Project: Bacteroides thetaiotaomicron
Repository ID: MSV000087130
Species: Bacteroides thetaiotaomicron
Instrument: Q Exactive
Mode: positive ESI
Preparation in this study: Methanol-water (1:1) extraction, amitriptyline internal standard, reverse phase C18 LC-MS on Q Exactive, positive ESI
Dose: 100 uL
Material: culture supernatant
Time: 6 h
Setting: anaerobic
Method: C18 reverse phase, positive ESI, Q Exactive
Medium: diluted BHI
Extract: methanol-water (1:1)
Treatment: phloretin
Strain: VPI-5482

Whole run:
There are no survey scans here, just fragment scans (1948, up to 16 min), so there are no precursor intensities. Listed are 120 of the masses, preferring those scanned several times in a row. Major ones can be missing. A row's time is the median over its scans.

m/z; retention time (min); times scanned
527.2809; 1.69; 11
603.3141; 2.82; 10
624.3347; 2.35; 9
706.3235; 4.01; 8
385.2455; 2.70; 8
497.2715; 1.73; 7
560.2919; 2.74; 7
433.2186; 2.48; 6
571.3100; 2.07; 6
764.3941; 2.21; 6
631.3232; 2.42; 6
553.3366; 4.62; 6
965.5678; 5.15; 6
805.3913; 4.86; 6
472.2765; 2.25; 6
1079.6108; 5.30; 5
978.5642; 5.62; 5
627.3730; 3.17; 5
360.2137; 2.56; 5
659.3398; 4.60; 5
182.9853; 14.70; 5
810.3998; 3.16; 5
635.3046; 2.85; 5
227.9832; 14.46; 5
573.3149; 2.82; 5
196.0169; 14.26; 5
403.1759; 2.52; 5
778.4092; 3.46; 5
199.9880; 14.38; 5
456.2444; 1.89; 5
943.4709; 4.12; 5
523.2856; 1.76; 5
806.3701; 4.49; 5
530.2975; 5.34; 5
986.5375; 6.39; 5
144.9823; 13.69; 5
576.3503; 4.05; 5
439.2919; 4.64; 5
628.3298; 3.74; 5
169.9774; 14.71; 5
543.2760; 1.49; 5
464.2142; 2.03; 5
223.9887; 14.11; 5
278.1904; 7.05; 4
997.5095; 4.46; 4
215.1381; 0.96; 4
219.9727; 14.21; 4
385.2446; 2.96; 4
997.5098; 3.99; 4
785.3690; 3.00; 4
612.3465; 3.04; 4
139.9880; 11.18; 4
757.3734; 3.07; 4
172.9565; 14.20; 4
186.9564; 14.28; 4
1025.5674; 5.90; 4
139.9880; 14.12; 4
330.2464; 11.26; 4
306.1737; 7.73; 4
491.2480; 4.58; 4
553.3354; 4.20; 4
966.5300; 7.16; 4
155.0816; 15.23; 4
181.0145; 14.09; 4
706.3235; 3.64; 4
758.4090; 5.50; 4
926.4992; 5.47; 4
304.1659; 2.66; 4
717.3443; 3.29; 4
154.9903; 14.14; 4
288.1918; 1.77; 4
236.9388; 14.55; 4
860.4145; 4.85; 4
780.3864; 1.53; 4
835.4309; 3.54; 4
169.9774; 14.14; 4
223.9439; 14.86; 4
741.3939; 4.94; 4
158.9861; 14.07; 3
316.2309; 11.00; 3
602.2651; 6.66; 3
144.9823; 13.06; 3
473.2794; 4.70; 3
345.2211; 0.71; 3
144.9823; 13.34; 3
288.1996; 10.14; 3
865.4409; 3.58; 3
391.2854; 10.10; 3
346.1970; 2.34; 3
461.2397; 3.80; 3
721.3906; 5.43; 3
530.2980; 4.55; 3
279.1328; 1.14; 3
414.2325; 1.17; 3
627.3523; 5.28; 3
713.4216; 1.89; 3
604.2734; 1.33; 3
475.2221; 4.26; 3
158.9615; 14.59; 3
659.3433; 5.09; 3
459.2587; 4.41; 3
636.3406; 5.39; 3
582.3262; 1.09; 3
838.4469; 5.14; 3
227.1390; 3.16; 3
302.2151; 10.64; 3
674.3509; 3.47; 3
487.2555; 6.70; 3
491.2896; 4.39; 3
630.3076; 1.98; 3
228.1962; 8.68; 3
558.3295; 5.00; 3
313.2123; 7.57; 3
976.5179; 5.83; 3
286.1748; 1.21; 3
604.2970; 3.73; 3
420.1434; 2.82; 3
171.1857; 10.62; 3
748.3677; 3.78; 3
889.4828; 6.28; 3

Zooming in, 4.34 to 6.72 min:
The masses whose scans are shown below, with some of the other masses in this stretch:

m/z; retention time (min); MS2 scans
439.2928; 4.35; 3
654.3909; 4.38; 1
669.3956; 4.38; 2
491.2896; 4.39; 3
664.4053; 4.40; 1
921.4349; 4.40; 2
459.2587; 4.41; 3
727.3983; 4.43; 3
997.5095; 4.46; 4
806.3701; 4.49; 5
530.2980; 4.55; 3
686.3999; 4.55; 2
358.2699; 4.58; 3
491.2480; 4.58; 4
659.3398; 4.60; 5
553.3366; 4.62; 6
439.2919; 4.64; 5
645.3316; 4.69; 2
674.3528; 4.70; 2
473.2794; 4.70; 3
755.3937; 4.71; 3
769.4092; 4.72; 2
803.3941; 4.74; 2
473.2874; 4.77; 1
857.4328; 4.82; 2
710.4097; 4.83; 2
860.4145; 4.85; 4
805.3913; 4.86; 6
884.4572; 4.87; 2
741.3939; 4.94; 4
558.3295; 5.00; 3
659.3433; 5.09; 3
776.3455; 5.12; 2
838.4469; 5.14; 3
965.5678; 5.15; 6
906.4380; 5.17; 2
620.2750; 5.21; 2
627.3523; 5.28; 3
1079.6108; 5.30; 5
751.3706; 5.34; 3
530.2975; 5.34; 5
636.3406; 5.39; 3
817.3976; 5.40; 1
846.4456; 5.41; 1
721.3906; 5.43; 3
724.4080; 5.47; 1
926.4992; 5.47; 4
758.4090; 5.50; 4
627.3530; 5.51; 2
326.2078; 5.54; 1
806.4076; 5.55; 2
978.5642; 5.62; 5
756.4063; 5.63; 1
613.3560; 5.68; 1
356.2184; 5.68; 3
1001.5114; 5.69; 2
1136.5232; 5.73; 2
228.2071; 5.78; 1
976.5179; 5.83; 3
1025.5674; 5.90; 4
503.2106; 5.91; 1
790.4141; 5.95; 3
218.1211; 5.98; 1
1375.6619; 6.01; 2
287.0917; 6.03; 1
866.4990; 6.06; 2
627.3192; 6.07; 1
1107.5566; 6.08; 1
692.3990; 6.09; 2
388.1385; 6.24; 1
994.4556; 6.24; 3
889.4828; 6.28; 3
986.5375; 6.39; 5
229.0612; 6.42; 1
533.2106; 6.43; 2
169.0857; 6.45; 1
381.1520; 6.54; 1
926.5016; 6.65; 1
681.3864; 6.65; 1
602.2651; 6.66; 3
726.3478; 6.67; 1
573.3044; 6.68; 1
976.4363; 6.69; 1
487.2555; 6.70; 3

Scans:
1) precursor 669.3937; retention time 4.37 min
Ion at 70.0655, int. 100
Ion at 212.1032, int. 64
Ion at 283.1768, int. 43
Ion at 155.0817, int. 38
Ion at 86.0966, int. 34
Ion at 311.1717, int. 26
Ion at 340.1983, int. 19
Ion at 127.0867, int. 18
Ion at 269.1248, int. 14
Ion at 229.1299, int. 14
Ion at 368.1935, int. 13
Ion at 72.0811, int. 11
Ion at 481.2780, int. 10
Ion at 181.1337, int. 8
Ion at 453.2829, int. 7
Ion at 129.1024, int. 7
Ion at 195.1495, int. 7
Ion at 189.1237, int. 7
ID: By mass alone: 155.0817 C7H11N2O2+, 129.1024 C6H13N2O+, 86.0966 C5H12N+, 72.0811 C4H10N+, 70.0655 C4H8N+. Possible markers: 86.0966 (leucine or isoleucine immonium), 70.0655 (proline immonium).

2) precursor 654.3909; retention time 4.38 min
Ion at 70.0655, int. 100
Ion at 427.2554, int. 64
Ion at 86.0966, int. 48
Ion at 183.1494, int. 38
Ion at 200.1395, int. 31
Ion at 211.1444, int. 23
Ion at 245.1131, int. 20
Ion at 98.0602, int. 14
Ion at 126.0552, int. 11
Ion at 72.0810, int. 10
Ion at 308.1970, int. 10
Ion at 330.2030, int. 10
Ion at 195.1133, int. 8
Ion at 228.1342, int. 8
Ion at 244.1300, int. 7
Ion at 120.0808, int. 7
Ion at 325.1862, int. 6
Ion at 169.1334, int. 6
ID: Likely formula C31H52N6O9 ([M+H]+, ion C31H53N6O9+). The selected precursor is its M+1 isotope peak.

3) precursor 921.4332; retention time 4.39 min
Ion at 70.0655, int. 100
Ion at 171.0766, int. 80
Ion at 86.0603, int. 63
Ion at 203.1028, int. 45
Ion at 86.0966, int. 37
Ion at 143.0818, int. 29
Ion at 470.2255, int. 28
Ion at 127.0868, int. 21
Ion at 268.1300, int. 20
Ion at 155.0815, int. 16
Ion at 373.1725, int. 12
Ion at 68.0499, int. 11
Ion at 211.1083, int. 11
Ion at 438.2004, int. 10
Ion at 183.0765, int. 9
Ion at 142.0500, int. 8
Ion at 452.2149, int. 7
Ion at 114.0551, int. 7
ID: By mass alone: 171.0766 C7H11N2O3+, 143.0818 C6H11N2O2+, 142.0500 C6H8NO3+, 127.0868 C6H11N2O+, 114.0551 C5H8NO2+, 86.0966 C5H12N+, 86.0603 C4H8NO+, 70.0655 C4H8N+, 68.0499 C4H6N+. Possible markers: 86.0966 (leucine or isoleucine immonium), 70.0655 (proline immonium).

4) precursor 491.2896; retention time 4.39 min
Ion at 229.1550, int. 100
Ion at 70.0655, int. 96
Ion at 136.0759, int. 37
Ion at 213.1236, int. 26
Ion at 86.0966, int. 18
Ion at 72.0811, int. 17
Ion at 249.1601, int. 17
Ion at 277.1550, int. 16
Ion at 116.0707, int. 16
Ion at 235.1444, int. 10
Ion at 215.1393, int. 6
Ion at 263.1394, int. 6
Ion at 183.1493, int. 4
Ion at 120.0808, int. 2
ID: Likely formula C25H38N4O6 ([M+H]+, ion C25H39N4O6+). A better scan would help confirm this.
Peak assignments: 277.1550: C15H21N2O3+ | 263.1394: C14H19N2O3+ | 249.1601: C14H21N2O2+ | 235.1444: C13H19N2O2+ | 229.1550: C11H21N2O3+ | 215.1393: C10H19N2O3+ | 213.1236: C10H17N2O3+ | 136.0759: C8H10NO+ | 116.0707: C5H10NO2+ | 86.0966: C5H12N+ | 72.0811: C4H10N+ | 70.0655: C4H8N+

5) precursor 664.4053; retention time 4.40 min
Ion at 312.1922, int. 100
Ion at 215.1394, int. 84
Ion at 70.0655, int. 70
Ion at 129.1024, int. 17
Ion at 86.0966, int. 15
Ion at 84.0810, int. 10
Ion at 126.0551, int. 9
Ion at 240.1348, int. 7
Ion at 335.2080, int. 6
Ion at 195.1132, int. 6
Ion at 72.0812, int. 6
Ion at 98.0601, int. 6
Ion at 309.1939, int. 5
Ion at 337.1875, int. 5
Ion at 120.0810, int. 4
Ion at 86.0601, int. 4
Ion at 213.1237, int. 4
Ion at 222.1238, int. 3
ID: By mass alone: 129.1024 C6H13N2O+, 86.0966 C5H12N+, 84.0810 C5H10N+, 72.0812 C4H10N+, 70.0655 C4H8N+. Possible markers: 70.0655 (proline immonium).

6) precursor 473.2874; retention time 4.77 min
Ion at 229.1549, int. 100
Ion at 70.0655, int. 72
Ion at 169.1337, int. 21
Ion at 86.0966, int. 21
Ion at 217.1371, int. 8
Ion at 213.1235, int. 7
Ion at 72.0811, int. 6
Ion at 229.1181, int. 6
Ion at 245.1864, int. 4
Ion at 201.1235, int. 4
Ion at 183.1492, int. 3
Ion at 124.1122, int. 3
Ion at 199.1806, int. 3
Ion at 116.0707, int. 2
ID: By mass alone: 86.0966 C5H12N+, 72.0811 C4H10N+, 70.0655 C4H8N+. Possible markers: 86.0966 (leucine or isoleucine immonium), 70.0655 (proline immonium). Candidate ion formulas, none certain: C23H41N2O8+, score 0.22.

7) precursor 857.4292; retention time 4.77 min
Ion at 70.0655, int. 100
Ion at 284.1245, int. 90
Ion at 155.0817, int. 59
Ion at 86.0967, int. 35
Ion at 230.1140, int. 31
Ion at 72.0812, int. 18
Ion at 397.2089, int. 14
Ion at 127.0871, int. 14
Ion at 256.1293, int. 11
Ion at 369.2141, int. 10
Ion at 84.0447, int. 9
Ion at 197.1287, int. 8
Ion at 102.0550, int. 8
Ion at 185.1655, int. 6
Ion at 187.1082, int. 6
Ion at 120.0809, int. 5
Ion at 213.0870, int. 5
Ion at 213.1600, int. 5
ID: By mass alone: 155.0817 C7H11N2O2+, 127.0871 C6H11N2O+, 102.0550 C4H8NO2+, 86.0967 C5H12N+, 84.0447 C4H6NO+, 72.0812 C4H10N+, 70.0655 C4H8N+. Possible markers: 86.0967 (leucine or isoleucine immonium), 70.0655 (proline immonium).

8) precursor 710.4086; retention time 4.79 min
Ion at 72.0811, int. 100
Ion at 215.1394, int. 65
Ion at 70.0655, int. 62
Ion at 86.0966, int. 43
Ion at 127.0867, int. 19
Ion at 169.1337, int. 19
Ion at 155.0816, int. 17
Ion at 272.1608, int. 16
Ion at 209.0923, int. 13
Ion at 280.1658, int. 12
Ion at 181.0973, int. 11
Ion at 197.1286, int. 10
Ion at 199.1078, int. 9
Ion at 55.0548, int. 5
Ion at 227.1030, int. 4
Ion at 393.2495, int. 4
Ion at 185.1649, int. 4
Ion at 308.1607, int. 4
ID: Likely CC(C)CC(NC(=O)C(NC(=O)C1CCCN1C(=O)C(N)CCC(=O)O)C(C)C)C(=O)NCC(=O)N1CCCC1C(=O)NC(C(=O)O)C(C)C or a close isomer (C33H55N7O10, [M+H]+).
Peak assignments: 280.1658: C14H22N3O3+ | 215.1394: C10H19N2O3+ | 209.0923: C10H13N2O3+ | 199.1078: C9H15N2O3+ | 197.1286: C10H17N2O2+ | 185.1649: C10H21N2O+ | 181.0973: C9H13N2O2+ | 169.1337: C9H17N2O+ | 155.0816: C7H11N2O2+ | 127.0867: C6H11N2O+ | 86.0966: C5H12N+ | 72.0811: C4H10N+ | 70.0655: C4H8N+ | 55.0548: C4H7+

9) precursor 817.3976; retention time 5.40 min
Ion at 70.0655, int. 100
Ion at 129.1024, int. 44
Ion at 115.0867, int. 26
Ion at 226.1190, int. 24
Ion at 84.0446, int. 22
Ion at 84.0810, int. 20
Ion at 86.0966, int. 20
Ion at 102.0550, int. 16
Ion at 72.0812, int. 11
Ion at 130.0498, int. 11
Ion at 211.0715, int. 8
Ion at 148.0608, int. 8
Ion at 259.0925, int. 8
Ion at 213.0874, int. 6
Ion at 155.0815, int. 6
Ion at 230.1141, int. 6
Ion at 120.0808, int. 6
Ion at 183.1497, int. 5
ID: By mass alone: 130.0498 C5H8NO3+, 129.1024 C6H13N2O+, 120.0808 C8H10N+, 115.0867 C5H11N2O+, 102.0550 C4H8NO2+, 86.0966 C5H12N+, 84.0810 C5H10N+, 84.0446 C4H6NO+, 72.0812 C4H10N+, 70.0655 C4H8N+. Possible markers: 86.0966 (leucine or isoleucine immonium), 84.0810 (lysine or pipecolate immonium), 84.0446 (glutamate or glutamine fragment).

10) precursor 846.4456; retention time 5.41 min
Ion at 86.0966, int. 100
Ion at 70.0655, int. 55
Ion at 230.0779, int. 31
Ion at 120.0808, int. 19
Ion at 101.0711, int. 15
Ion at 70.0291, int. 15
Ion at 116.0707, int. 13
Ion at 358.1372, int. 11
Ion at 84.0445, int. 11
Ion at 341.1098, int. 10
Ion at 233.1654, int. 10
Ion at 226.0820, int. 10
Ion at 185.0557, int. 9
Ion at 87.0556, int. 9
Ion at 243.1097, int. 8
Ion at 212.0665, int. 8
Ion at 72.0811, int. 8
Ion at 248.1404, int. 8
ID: By mass alone: 120.0808 C8H10N+, 116.0707 C5H10NO2+, 101.0711 C4H9N2O+, 87.0556 C3H7N2O+, 86.0966 C5H12N+, 84.0445 C4H6NO+, 72.0811 C4H10N+, 70.0655 C4H8N+, 70.0291 C3H4NO+. Possible markers: 120.0808 (phenylalanine immonium), 70.0655 (proline immonium).

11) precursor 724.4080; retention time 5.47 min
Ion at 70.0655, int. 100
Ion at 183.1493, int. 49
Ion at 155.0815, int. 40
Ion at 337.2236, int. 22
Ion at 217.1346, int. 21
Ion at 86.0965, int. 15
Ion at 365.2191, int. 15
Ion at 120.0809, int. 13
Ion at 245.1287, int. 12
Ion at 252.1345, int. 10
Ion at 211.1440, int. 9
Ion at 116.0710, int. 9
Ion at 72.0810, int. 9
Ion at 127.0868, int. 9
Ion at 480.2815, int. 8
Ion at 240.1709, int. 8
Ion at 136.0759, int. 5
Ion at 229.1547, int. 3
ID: Likely formula C37H53N7O8 ([M+H]+, ion C37H54N7O8+). Class: Polypeptides.
Ranked candidates for C37H53N7O8 [M+H]+: CCC(C)C(NC(=O)C1CCCN1C(=O)CNC(=O)C1CCCN1C(=O)C(Cc1ccccc1)NC(=O)C1CCCN1)C(=O)N1CCCC1C(=O)O (in silico), p=9% | CC(C)CC(NC(=O)C1CCCN1C(=O)CNC(=O)C1CCCN1C(=O)C(Cc1ccccc1)NC(=O)C1CCCN1)C(=O)N1CCCC1C(=O)O (in silico), p=3% | other, p=88%
Peak assignments: 480.2815: C23H38N5O6+ | 252.1345: C12H18N3O3+ | 245.1287: C14H17N2O2+ | 240.1709: C12H22N3O2+ | 217.1346: C13H17N2O+ | 211.1440: C11H19N2O2+ | 183.1493: C10H19N2O+ | 155.0815: C7H11N2O2+ | 136.0759: C8H10NO+ | 127.0868: C6H11N2O+ | 120.0809: C8H10N+ | 116.0710: C5H10NO2+ | 86.0965: C5H12N+ | 72.0810: C4H10N+ | 70.0655: C4H8N+

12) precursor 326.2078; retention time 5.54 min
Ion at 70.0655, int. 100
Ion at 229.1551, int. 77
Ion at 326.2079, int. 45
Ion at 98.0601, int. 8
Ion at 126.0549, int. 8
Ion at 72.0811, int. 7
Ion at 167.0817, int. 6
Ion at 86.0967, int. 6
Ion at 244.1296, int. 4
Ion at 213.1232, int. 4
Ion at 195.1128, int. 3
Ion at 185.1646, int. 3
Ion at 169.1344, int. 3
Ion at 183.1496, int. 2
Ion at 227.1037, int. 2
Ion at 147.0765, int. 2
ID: Ion formula C16H28N3O4+; adduct and structure open.
Peak assignments: 326.2079: C16H28N3O4+ precursor | 244.1296: C10H18N3O4+ (loss of C6H10) | 229.1551: C11H21N2O3+ (loss of C5H7NO) | 167.0817: C8H11N2O2+ | 126.0549: C6H8NO2+ | 98.0601: C5H8NO+ | 86.0967: C5H12N+ | 72.0811: C4H10N+ | 70.0655: C4H8N+

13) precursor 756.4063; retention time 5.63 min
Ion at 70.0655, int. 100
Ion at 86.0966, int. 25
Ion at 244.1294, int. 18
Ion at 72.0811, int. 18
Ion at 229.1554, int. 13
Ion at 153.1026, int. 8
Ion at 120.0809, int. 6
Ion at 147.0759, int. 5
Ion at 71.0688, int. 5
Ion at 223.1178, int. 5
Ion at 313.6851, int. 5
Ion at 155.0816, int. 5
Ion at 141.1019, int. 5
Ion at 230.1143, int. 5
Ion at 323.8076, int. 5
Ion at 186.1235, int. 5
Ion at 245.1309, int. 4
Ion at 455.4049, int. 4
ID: By mass alone: 153.1026 C8H13N2O+, 147.0759 C5H11N2O3+, 120.0809 C8H10N+, 86.0966 C5H12N+, 72.0811 C4H10N+, 70.0655 C4H8N+. Possible markers: 86.0966 (leucine or isoleucine immonium), 70.0655 (proline immonium).

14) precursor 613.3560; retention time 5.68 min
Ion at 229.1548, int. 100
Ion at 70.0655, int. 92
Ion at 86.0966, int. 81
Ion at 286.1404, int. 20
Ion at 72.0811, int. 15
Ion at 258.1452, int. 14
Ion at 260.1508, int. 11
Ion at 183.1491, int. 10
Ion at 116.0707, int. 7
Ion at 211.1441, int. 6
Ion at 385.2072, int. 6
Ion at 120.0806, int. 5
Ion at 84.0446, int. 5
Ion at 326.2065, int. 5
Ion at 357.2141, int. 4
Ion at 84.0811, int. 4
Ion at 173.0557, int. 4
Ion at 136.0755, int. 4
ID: Best ion formula, uncertain: C28H49N6O9+. The call may need more than this one scan.
Peak assignments: 385.2072: C17H29N4O6+ | 286.1404: C12H20N3O5+ | 258.1452: C11H20N3O4+ | 229.1548: C11H21N2O3+ | 211.1441: C11H19N2O2+ | 183.1491: C10H19N2O+ | 120.0806: C8H10N+ | 116.0707: C5H10NO2+ | 86.0966: C5H12N+ | 84.0446: C4H6NO+ | 72.0811: C4H10N+ | 70.0655: C4H8N+

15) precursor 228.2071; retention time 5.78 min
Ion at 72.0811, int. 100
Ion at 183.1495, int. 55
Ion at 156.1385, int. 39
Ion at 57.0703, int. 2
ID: Ion formula C12H26N3O+; adduct and structure open.
Peak assignments: 183.1495: C10H19N2O+ (loss of C2H7N) | 156.1385: C9H18NO+ (loss of C3H8N2) | 72.0811: C4H10N+

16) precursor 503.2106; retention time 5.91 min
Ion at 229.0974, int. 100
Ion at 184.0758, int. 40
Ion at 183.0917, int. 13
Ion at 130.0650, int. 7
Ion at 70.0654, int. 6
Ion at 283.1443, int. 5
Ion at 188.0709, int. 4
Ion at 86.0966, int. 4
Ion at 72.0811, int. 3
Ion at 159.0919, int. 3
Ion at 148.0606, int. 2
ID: By mass alone: 130.0650 C9H8N+, 70.0654 C4H8N+.

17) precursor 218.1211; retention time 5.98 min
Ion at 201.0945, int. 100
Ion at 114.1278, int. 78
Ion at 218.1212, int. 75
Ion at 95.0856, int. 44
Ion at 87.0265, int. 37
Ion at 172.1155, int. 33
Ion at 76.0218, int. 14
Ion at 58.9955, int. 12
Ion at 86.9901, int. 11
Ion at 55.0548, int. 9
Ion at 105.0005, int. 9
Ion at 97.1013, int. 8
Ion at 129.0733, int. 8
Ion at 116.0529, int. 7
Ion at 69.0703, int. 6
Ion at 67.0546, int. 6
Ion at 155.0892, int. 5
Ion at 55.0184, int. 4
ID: Likely formula C10H19NO2S ([M+H]+, ion C10H20NO2S+). Class: Carboxylic acids and derivatives.
Ranked candidates for C10H19NO2S [M+H]+: 2-hexyl-1,3-thiazolidine-4-carboxylic acid, CCCCCCC1NC(C(=O)O)CS1, p=38% | other, p=62%
Peak assignments: 218.1212: C10H20NO2S+ precursor | 201.0945: C10H17O2S+ (loss of NH3) | 172.1155: C9H18NS+ (loss of CH2O2) | 155.0892: C9H15S+ (loss of CH5NO2) | 129.0733: C7H13S+ (loss of C3H7NO2) | 116.0529: C5H10NS+ | 114.1278: C7H16N+ | 105.0005: C3H5O2S+ | 97.1013: C7H13+ | 95.0856: C7H11+ | 87.0265: C4H7S+ | 86.9901: C3H3OS+ | 76.0218: C2H6NS+ | 69.0703: C5H9+ | 67.0546: C5H7+ | 58.9955: C2H3S+ | 55.0548: C4H7+ | 55.0184: C3H3O+

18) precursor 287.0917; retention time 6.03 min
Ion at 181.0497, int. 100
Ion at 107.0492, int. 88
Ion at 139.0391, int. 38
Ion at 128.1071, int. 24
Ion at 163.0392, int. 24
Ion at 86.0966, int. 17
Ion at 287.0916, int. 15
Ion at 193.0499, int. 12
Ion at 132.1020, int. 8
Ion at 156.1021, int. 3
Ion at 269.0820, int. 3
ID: Putatively Sakuranetin (C16H14O5, [M+H]+): COc1cc(O)c2c(c1)OC(c1ccc(O)cc1)CC2=O. Compound class: Phenylpropanoids and polyketides / Flavonoids.
Peak assignments: 287.0916: C16H15O5+ precursor | 269.0820: C16H13O4+ (loss of H2O) | 193.0499: C10H9O4+ (piece *C1CC(=O)c2c(O)cc(OC)cc2O1) | 181.0497: C9H9O4+ | 163.0392: C9H7O3+ | 139.0391: C7H7O3+ | 107.0492: C7H7O+

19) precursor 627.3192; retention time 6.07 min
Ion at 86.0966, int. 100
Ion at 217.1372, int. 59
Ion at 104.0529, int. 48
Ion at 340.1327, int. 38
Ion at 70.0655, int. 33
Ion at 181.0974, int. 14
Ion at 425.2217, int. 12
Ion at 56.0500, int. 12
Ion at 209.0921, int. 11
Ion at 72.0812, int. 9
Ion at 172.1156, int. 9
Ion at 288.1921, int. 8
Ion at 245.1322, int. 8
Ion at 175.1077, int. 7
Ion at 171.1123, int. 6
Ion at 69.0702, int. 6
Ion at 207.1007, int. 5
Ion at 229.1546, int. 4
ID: Likely formula C28H46N6O8S ([M+H]+, ion C28H47N6O8S+). Class: Polypeptides.
Ranked candidates for C28H46N6O8S [M+H]+: CCC(C)C(NC(=O)C(CCSC)NC(=O)C1CCCN1C(=O)C1CCC(=O)N1)C(=O)NCC(=O)NC(C(=O)O)C(C)C (in silico), p=18% | other, p=82%
Peak assignments: 288.1921: C13H26N3O4+ | 229.1546: C11H21N2O3+ | 217.1372: C10H21N2OS+ | 209.0921: C10H13N2O3+ | 181.0974: C9H13N2O2+ | 175.1077: C7H15N2O3+ | 172.1156: C9H18NS+ | 171.1123: C8H15N2O2+ | 104.0529: C4H10NS+ | 86.0966: C5H12N+ | 72.0812: C4H10N+ | 70.0655: C4H8N+ | 69.0702: C5H9+ | 56.0500: C3H6N+

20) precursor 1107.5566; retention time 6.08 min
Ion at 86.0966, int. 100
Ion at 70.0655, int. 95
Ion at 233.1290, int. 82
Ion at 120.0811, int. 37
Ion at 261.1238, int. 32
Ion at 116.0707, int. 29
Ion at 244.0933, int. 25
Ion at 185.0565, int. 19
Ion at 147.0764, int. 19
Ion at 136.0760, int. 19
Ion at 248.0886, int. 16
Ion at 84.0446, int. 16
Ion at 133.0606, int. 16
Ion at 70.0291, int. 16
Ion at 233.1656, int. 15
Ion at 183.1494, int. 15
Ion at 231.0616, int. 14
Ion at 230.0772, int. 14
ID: By mass alone: 147.0764 C5H11N2O3+, 136.0760 C8H10NO+, 120.0811 C8H10N+, 116.0707 C5H10NO2+, 86.0966 C5H12N+, 84.0446 C4H6NO+, 70.0655 C4H8N+, 70.0291 C3H4NO+. Possible markers: 136.0760 (tyrosine immonium), 120.0811 (phenylalanine immonium), 86.0966 (leucine or isoleucine immonium).

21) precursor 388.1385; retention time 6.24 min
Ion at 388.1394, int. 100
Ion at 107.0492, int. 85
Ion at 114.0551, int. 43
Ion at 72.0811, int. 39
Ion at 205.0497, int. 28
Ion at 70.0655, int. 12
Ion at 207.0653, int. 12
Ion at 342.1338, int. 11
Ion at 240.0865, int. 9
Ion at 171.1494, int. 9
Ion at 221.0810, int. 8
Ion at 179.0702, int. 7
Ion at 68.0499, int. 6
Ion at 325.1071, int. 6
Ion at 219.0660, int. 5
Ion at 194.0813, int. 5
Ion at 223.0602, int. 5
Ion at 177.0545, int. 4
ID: Likely formula C20H21NO7 ([M+H]+, ion C20H22NO7+).
Peak assignments: 388.1394: C20H22NO7+ precursor | 342.1338: C19H20NO5+ (loss of CH2O2) | 325.1071: C19H17O5+ (loss of CH5NO2) | 240.0865: C11H14NO5+ | 223.0602: C11H11O5+ | 221.0810: C12H13O4+ | 219.0660: C12H11O4+ | 207.0653: C11H11O4+ | 205.0497: C11H9O4+ | 194.0813: C10H12NO3+ | 179.0702: C10H11O3+ | 177.0545: C10H9O3+ | 114.0551: C5H8NO2+ | 107.0492: C7H7O+ | 72.0811: C4H10N+ | 70.0655: C4H8N+ | 68.0499: C4H6N+

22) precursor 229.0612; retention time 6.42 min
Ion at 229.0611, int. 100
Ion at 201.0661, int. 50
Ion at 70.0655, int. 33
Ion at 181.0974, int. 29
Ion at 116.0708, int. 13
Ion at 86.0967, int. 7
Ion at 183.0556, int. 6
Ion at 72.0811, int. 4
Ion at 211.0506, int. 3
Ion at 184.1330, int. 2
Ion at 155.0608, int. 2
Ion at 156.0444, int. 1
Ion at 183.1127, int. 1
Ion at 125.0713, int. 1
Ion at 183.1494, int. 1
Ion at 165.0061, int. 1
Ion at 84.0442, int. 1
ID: Likely formula C12H8N2O3 ([M+H]+, ion C12H9N2O3+).

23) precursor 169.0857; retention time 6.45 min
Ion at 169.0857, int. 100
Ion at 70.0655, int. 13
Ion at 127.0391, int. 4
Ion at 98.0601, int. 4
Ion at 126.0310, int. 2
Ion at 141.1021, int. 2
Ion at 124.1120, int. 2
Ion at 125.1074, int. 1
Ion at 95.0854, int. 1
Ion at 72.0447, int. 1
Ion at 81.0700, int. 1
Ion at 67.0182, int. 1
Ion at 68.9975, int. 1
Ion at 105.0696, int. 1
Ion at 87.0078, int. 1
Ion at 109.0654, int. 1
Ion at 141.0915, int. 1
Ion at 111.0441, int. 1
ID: Losses from the precursor: C3H6 to 127.0391. By mass alone: 141.0915 C8H13O2+, 109.0654 C7H9O+, 105.0696 C8H9+, 95.0854 C7H11+, 87.0078 C3H3O3+, 81.0700 C6H9+, 67.0182 C4H3O+.

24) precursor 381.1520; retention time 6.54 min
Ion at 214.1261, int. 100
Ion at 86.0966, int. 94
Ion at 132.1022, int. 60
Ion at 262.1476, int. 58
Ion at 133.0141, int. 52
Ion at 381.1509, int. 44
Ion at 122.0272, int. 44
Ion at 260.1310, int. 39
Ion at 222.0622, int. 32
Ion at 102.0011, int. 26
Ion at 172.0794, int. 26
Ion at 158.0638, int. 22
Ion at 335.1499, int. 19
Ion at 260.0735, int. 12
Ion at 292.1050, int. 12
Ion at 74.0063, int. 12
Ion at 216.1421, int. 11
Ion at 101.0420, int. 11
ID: Likely formula C15H28N2O5S2 ([M+H]+, ion C15H29N2O5S2+). Class: Carboxylic acids and derivatives.
Peak assignments: 381.1509: C15H29N2O5S2+ precursor | 292.1050: C12H22NO3S2+ (loss of C3H7NO2) | 262.1476: C12H24NO3S+ | 260.1310: C12H22NO3S+ | 222.0622: C8H16NO2S2+ | 216.1421: C11H22NOS+ | 214.1261: C11H20NOS+ | 172.0794: C8H14NOS+ | 158.0638: C7H12NOS+ | 132.1022: C6H14NO2+ | 122.0272: C3H8NO2S+ | 102.0011: C3H4NOS+ | 101.0420: C5H9S+ | 86.0966: C5H12N+ | 74.0063: C2H4NS+

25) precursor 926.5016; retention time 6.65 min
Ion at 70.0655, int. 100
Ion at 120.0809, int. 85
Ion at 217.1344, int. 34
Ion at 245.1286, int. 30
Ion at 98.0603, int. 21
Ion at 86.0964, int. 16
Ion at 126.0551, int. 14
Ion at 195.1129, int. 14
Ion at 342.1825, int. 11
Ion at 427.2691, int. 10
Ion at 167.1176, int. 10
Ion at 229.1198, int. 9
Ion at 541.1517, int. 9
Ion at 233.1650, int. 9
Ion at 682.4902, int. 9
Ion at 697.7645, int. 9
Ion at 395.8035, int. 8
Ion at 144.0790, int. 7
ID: Best ion formula, uncertain: C45H68N9O12+.
Peak assignments: 541.1517: C20H25N6O12+ | 342.1825: C19H24N3O3+ | 245.1286: C14H17N2O2+ | 233.1650: C14H21N2O+ | 217.1344: C13H17N2O+ | 195.1129: C10H15N2O2+ | 167.1176: C9H15N2O+ | 126.0551: C6H8NO2+ | 120.0809: C8H10N+ | 98.0603: C5H8NO+ | 86.0964: C5H12N+ | 70.0655: C4H8N+

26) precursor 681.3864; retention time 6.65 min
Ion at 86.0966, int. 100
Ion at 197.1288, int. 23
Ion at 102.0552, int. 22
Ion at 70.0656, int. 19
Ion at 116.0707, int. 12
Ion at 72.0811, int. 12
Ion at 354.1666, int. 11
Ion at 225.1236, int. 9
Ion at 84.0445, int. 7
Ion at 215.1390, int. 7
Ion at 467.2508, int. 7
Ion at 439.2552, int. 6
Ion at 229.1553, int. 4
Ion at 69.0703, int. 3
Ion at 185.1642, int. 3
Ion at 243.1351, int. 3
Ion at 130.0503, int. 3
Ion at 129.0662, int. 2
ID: Likely formula C32H52N6O10 ([M+H]+, ion C32H53N6O10+).
Peak assignments: 467.2508: C22H35N4O7+ | 354.1666: C16H24N3O6+ | 229.1553: C11H21N2O3+ | 225.1236: C11H17N2O3+ | 215.1390: C10H19N2O3+ | 197.1288: C10H17N2O2+ | 116.0707: C5H10NO2+ | 102.0552: C4H8NO2+ | 86.0966: C5H12N+ | 84.0445: C4H6NO+ | 72.0811: C4H10N+ | 70.0656: C4H8N+

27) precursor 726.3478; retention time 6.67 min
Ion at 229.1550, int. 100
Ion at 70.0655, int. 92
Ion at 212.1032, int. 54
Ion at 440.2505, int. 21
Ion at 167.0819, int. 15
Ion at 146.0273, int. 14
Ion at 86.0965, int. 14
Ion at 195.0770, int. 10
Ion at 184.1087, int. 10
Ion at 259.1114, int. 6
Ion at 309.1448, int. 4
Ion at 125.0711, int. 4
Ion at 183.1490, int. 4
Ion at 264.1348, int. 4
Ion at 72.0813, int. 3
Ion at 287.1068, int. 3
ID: Likely formula C32H51N7O10S ([M+H]+, ion C32H52N7O10S+).
Peak assignments: 229.1550: C11H21N2O3+ | 212.1032: C9H14N3O3+ | 195.0770: C9H11N2O3+ | 184.1087: C8H14N3O2+ | 167.0819: C8H11N2O2+ | 146.0273: C5H8NO2S+ | 125.0711: C6H9N2O+ | 86.0965: C5H12N+ | 70.0655: C4H8N+

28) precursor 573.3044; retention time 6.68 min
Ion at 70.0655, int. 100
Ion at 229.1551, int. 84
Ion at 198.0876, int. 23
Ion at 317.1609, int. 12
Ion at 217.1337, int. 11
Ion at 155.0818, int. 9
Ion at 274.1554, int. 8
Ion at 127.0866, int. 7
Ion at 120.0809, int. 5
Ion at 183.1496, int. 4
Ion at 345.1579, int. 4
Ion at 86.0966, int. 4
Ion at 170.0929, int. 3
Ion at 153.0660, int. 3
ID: Likely formula C28H40N6O7 ([M+H]+, ion C28H41N6O7+).
Peak assignments: 274.1554: C15H20N3O2+ | 229.1551: C11H21N2O3+ | 217.1337: C13H17N2O+ | 198.0876: C8H12N3O3+ | 183.1496: C10H19N2O+ | 155.0818: C7H11N2O2+ | 127.0866: C6H11N2O+ | 120.0809: C8H10N+ | 70.0655: C4H8N+

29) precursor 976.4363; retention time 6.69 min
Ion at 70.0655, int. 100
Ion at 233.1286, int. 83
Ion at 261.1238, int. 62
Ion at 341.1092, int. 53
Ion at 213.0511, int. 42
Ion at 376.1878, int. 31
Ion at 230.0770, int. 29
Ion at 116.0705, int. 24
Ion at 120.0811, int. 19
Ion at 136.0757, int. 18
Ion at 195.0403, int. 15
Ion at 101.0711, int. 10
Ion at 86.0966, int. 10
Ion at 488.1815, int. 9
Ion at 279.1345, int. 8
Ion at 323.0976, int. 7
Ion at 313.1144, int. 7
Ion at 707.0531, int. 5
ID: Best ion formula, uncertain: C47H62N9O14+. Class: Polypeptides.
Peak assignments: 261.1238: C14H17N2O3+ | 233.1286: C13H17N2O2+ | 230.0770: C8H12N3O5+ | 195.0403: C8H7N2O4+ | 136.0757: C8H10NO+ | 120.0811: C8H10N+ | 116.0705: C5H10NO2+ | 101.0711: C4H9N2O+ | 86.0966: C5H12N+ | 70.0655: C4H8N+

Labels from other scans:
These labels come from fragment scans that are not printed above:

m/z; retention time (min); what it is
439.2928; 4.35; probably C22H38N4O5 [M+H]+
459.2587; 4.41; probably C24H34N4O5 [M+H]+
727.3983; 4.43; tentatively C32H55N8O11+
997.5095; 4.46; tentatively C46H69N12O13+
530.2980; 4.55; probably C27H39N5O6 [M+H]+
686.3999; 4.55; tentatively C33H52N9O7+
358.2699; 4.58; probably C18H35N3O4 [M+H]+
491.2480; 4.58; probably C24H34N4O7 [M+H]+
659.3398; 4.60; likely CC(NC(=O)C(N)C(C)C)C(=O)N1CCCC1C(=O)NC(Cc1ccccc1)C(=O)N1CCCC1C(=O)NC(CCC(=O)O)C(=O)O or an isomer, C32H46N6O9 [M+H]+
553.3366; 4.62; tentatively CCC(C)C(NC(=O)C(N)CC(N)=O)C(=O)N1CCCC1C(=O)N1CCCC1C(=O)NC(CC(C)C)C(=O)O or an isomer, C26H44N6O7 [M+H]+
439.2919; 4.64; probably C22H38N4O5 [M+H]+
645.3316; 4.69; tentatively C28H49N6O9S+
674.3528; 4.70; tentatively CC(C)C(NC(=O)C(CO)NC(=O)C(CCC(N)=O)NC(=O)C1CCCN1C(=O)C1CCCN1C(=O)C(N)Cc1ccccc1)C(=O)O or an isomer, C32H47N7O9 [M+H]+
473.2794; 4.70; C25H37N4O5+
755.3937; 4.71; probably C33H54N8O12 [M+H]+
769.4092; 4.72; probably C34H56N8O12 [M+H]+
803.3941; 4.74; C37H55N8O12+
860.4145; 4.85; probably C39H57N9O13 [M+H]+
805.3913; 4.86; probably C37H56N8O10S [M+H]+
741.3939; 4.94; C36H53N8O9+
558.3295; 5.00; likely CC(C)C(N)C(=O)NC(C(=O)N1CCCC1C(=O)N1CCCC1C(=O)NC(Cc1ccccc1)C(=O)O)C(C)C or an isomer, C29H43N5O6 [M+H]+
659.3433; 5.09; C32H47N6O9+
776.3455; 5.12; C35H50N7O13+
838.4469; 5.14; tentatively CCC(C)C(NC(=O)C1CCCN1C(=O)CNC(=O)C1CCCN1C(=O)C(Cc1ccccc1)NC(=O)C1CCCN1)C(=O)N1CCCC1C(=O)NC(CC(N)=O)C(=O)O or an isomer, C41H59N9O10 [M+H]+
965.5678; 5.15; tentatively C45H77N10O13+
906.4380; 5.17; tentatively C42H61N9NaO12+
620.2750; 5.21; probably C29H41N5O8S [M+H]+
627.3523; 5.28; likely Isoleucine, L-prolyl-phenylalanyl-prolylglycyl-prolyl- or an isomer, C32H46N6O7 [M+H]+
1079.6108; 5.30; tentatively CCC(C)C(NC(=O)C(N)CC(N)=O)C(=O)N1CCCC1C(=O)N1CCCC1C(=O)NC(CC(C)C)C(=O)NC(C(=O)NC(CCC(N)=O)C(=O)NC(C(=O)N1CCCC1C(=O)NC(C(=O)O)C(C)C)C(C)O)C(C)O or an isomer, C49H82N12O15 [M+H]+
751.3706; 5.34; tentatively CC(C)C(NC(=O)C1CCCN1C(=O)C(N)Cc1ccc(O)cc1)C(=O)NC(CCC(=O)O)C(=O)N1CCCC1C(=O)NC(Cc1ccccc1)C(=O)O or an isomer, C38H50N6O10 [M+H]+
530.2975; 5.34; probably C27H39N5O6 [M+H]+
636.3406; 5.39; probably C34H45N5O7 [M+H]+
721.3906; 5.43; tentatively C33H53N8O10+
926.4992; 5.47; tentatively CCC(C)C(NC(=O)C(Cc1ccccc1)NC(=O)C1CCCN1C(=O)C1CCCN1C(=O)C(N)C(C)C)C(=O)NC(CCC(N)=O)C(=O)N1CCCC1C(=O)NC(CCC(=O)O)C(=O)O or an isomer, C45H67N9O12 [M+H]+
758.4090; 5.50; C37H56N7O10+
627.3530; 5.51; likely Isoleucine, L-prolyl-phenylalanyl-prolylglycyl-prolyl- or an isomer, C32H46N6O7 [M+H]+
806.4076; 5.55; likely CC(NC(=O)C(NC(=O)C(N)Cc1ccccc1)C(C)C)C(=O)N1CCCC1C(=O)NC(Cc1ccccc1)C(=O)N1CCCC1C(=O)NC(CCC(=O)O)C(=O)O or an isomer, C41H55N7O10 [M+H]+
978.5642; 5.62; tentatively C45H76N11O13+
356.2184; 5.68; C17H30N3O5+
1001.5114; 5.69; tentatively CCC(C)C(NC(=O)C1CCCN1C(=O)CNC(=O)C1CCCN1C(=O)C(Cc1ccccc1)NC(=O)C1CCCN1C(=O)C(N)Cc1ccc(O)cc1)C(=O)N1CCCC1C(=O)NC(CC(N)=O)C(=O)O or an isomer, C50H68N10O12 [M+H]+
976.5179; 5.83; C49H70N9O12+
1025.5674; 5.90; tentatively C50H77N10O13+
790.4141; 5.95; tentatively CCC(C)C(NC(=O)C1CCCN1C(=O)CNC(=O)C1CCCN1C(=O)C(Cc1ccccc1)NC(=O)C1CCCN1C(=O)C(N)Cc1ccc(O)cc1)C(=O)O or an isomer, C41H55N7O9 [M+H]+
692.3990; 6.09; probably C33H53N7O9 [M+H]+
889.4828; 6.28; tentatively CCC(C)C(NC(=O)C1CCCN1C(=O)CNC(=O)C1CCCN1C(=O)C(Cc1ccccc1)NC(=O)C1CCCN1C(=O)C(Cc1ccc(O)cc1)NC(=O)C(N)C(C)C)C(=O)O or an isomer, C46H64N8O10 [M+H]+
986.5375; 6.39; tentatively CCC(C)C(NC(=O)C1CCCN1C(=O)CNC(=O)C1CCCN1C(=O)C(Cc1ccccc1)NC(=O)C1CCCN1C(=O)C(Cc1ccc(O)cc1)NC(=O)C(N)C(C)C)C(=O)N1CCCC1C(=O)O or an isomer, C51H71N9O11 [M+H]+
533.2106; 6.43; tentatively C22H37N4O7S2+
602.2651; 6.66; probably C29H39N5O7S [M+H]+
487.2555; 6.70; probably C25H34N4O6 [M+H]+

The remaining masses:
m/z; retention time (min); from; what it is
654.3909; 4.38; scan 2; perhaps an isotope peak of C31H53N6O9+
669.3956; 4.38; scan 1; no label
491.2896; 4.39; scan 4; probably C25H38N4O6 [M+H]+
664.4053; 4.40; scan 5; no label
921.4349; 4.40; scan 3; no label
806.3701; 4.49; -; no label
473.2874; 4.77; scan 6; no label
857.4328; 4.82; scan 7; no label
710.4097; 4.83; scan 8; likely CC(C)CC(NC(=O)C(NC(=O)C1CCCN1C(=O)C(N)CCC(=O)O)C(C)C)C(=O)NCC(=O)N1CCCC1C(=O)NC(C(=O)O)C(C)C or an isomer, C33H55N7O10 [M+H]+
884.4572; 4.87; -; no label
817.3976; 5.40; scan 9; no label
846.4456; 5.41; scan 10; no label
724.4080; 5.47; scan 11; probably C37H53N7O8 [M+H]+
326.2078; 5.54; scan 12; C16H28N3O4+
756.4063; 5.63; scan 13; no label
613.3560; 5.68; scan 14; tentatively C28H49N6O9+
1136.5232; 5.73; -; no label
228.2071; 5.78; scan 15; C12H26N3O+
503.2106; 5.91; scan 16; no label
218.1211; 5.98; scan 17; probably C10H19NO2S [M+H]+
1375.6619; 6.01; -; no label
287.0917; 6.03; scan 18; putatively Sakuranetin, C16H14O5 [M+H]+
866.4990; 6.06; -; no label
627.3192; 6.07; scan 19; probably C28H46N6O8S [M+H]+
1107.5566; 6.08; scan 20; no label
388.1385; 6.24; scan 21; probably C20H21NO7 [M+H]+
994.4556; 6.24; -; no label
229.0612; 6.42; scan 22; probably C12H8N2O3 [M+H]+
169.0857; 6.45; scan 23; no label
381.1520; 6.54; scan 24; probably C15H28N2O5S2 [M+H]+
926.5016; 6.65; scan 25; tentatively C45H68N9O12+
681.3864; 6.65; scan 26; probably C32H52N6O10 [M+H]+
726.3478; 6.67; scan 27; probably C32H51N7O10S [M+H]+
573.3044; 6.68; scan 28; probably C28H40N6O7 [M+H]+
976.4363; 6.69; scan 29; tentatively C47H62N9O14+